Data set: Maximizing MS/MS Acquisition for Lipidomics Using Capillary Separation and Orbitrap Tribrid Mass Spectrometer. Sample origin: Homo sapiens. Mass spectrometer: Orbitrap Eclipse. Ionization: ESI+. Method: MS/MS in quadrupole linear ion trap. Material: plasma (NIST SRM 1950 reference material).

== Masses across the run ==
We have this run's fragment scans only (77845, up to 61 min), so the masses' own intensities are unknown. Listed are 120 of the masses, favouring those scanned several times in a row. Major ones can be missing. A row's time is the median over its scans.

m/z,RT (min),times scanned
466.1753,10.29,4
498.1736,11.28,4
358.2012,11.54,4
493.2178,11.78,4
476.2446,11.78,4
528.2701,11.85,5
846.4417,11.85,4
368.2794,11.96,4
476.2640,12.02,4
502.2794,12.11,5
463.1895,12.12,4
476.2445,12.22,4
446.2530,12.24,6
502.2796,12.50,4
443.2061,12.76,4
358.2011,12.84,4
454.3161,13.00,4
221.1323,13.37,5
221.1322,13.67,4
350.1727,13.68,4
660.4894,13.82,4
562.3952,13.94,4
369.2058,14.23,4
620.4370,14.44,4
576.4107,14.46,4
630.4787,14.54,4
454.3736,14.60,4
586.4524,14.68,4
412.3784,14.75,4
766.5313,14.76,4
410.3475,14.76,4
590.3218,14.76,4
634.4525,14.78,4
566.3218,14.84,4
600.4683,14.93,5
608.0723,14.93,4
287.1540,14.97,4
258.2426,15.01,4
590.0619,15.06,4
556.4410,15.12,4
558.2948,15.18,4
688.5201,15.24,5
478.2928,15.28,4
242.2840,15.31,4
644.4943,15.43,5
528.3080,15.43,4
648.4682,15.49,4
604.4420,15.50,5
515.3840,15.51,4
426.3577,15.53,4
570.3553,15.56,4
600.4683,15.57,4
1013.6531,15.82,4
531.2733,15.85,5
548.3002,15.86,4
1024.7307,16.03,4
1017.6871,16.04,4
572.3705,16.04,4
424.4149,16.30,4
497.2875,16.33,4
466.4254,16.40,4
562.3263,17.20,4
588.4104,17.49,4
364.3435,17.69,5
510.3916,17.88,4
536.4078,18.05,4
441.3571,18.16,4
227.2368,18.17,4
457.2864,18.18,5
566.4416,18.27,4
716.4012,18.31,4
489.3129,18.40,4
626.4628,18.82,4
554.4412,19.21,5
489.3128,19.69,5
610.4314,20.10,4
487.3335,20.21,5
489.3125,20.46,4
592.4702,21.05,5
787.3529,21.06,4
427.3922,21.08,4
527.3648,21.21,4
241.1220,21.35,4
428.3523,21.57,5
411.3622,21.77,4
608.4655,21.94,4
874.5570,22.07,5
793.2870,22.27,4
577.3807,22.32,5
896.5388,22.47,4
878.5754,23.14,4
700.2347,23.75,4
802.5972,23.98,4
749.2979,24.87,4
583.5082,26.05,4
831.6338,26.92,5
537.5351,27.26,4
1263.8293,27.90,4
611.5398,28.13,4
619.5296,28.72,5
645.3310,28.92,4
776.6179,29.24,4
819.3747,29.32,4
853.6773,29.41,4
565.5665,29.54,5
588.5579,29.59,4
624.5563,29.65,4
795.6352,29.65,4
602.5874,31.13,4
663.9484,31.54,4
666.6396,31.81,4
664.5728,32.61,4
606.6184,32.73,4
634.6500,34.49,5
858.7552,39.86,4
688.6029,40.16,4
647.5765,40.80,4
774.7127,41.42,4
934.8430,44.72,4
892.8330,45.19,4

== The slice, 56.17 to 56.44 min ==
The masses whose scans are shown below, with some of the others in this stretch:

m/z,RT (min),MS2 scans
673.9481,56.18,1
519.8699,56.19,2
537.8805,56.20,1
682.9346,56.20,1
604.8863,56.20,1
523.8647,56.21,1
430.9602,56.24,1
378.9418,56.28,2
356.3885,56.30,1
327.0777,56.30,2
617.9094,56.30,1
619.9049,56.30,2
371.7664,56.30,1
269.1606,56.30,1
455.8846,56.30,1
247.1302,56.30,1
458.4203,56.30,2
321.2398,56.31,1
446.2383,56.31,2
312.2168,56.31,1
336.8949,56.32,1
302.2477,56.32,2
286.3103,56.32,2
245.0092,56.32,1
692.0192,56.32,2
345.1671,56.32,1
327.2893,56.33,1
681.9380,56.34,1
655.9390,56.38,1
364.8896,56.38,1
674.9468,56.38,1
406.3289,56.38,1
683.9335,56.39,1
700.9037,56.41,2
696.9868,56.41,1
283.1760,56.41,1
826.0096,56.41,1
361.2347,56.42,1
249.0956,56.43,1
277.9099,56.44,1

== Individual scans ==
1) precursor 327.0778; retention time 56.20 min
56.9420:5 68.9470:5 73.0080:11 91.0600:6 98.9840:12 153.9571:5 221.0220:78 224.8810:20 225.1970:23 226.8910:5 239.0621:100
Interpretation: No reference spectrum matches. Candidate ion formulas, none certain: C18H16O4P+ 0.29.

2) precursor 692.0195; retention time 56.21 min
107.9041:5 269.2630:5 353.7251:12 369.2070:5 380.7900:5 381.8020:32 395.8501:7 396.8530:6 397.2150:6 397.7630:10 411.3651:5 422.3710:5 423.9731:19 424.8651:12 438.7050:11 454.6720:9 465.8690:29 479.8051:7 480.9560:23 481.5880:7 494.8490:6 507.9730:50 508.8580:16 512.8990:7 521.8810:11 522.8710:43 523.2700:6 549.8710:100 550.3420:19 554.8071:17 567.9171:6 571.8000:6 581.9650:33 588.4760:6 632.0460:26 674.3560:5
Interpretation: Reads as inorganic or metal-containing ion. Confidence 0.65.

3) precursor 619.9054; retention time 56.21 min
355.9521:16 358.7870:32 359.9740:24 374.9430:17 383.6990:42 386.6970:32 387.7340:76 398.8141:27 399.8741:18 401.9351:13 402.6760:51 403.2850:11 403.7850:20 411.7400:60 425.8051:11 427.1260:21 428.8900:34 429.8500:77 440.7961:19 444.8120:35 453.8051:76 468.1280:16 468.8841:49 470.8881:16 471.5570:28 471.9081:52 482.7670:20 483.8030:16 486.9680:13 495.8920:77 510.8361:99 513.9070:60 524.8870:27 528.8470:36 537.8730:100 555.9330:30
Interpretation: Reads as inorganic or metal-containing ion. Confidence 0.65.

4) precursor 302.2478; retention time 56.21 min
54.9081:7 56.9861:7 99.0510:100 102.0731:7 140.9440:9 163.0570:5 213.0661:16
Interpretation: Tentative composition C20H32NO+. Some main peaks are unassigned, so the spectrum may be mixed.

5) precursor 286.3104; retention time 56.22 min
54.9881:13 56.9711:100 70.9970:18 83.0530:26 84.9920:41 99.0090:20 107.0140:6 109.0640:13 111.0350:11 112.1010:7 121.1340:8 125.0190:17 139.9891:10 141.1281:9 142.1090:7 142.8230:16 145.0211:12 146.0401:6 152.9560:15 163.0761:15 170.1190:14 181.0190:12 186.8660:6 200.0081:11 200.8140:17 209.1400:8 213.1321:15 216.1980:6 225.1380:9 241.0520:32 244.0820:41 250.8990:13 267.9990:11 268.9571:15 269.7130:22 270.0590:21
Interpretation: Tentative composition C18H40NO+. Some main peaks are unassigned, so the spectrum may be mixed.

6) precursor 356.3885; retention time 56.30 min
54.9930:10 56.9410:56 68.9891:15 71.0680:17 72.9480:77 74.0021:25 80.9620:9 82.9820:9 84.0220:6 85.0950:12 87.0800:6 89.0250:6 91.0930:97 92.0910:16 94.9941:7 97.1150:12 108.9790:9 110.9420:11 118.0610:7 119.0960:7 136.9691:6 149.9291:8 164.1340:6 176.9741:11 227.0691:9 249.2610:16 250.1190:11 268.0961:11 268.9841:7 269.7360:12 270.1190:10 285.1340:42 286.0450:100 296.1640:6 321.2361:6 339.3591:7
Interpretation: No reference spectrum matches. No formula scored well.

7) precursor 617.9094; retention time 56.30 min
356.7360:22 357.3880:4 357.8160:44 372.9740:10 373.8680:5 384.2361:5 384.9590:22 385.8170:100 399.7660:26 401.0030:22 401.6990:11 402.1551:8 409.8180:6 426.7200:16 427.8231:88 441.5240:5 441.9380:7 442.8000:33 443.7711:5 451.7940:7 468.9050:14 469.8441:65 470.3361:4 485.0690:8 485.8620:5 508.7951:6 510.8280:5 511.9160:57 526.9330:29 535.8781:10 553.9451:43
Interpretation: Reads as inorganic or metal-containing ion. Confidence 0.65.

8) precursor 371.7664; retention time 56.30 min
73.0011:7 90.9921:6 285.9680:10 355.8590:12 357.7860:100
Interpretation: Reads as inorganic or metal-containing ion. Confidence 0.65.

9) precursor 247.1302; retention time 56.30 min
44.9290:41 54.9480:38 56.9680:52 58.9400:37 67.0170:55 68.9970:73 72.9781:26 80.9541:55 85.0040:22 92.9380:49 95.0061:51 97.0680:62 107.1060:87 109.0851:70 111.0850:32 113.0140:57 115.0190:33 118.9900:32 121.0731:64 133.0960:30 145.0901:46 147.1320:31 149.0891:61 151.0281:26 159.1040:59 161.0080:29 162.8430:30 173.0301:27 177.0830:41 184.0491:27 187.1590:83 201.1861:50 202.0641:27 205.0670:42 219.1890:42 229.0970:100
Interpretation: Tentative composition C13H20NaO3+. Another ion of the same compound would help confirm this. Some main peaks are unassigned, so the spectrum may be mixed.

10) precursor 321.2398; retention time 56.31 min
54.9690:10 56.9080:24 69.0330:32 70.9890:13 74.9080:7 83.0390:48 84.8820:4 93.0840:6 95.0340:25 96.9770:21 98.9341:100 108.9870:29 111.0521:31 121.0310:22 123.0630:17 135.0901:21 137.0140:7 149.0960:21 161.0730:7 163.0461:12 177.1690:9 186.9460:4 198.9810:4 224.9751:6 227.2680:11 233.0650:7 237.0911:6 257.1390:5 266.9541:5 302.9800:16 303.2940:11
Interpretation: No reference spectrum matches. No formula scored well.

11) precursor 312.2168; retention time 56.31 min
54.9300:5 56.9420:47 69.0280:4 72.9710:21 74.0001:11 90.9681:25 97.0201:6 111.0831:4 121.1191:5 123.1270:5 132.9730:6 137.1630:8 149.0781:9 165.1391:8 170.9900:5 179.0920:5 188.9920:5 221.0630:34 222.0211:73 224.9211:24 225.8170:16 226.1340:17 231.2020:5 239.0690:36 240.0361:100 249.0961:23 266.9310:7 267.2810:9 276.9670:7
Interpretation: Tentative composition C17H30NO4+. Some main peaks are unassigned, so the spectrum may be mixed.

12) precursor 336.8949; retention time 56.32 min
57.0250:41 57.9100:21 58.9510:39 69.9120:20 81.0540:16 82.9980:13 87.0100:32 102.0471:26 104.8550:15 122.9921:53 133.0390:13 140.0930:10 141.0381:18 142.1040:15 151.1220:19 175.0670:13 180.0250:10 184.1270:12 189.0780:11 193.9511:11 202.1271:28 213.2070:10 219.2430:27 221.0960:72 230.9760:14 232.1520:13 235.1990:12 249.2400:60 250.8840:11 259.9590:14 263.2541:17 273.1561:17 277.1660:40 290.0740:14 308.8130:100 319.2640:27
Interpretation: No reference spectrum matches. No formula scored well.

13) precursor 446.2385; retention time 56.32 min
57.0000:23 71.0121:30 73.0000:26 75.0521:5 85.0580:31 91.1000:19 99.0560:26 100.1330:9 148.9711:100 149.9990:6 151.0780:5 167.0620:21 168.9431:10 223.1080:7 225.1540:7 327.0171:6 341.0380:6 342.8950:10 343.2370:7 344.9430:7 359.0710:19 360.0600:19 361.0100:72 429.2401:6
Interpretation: Tentative composition C21H36NO9+. Some main peaks are unassigned, so the spectrum may be mixed.

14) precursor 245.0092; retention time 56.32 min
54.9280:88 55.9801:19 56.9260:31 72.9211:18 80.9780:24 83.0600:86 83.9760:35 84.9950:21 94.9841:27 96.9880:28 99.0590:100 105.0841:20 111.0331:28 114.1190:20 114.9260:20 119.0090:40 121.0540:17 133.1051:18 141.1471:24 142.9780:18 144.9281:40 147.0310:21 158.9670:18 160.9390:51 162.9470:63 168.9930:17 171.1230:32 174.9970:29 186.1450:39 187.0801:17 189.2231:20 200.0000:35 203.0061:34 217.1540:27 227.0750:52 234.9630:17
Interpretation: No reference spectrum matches. No formula scored well. Losses from the precursor: H3PO4 to 147.0310.

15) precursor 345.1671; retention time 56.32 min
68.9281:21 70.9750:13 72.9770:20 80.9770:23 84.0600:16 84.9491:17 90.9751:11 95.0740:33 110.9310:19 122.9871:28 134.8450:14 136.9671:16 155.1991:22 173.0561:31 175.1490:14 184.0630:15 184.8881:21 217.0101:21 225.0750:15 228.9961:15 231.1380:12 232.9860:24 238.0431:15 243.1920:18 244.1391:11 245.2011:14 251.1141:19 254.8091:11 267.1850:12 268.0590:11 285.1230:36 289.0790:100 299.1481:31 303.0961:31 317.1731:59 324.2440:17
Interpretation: Tentative composition C18H26NaO5+. Some main peaks are unassigned, so the spectrum may be mixed.

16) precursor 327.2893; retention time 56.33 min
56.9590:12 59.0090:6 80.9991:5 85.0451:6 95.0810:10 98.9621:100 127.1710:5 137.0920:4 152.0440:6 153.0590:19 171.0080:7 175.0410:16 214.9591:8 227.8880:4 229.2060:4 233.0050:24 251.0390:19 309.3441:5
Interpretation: Tentative composition C20H39O3+. The call may need more than this one scan.

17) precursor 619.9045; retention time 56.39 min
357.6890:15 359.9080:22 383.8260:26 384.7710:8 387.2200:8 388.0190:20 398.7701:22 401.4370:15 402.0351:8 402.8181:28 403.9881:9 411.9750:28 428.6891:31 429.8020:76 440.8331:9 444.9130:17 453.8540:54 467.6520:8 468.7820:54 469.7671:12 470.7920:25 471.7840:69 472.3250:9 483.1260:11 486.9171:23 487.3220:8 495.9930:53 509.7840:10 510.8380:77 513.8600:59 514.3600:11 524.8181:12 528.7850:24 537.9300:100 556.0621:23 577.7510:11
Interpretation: Reads as inorganic or metal-containing ion. Confidence 0.65.

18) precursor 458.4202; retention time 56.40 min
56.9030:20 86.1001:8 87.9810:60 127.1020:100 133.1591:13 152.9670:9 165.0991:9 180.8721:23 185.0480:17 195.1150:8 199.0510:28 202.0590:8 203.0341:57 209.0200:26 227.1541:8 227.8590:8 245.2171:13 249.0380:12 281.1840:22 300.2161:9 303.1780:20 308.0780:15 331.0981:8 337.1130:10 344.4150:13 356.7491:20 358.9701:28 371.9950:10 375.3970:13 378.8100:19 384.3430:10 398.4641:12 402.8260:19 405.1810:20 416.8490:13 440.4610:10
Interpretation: Tentative composition C27H56NO4+. Some main peaks are unassigned, so the spectrum may be mixed.

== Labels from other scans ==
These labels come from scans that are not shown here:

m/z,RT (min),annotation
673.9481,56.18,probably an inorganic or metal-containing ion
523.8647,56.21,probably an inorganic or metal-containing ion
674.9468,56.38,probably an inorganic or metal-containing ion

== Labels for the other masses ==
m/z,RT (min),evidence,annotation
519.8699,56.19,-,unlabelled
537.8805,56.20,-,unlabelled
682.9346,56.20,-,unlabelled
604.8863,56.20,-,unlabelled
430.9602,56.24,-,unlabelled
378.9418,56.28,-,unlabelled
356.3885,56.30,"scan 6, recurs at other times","unlabelled (perhaps background, or a peak's tail)"
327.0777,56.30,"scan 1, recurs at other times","unlabelled (perhaps background, or a peak's tail)"
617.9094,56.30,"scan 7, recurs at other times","probably an inorganic or metal-containing ion (perhaps background, or a peak's tail)"
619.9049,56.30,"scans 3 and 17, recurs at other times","probably an inorganic or metal-containing ion (perhaps background, or a peak's tail)"
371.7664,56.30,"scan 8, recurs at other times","probably an inorganic or metal-containing ion (perhaps background, or a peak's tail)"
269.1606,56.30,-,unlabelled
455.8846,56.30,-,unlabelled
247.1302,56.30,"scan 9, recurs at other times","tentatively C13H20NaO3+ (the spectrum may be mixed) (perhaps background, or a peak's tail)"
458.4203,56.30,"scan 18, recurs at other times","tentatively C27H56NO4+ (the spectrum may be mixed) (perhaps background, or a peak's tail)"
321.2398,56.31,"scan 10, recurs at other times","unlabelled (perhaps background, or a peak's tail)"
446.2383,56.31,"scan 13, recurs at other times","tentatively C21H36NO9+ (the spectrum may be mixed) (perhaps background, or a peak's tail)"
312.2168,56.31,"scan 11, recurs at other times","tentatively C17H30NO4+ (the spectrum may be mixed) (perhaps background, or a peak's tail)"
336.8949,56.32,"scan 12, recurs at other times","unlabelled (perhaps background, or a peak's tail)"
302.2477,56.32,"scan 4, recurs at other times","tentatively C20H32NO+ (the spectrum may be mixed) (perhaps background, or a peak's tail)"
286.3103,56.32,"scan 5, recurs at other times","tentatively C18H40NO+ (the spectrum may be mixed) (perhaps background, or a peak's tail)"
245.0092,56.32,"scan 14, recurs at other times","unlabelled (perhaps background, or a peak's tail)"
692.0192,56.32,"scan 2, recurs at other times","probably an inorganic or metal-containing ion (perhaps background, or a peak's tail)"
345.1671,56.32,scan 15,tentatively C18H26NaO5+ (the spectrum may be mixed)
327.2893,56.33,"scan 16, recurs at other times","tentatively C20H39O3+ (perhaps background, or a peak's tail)"
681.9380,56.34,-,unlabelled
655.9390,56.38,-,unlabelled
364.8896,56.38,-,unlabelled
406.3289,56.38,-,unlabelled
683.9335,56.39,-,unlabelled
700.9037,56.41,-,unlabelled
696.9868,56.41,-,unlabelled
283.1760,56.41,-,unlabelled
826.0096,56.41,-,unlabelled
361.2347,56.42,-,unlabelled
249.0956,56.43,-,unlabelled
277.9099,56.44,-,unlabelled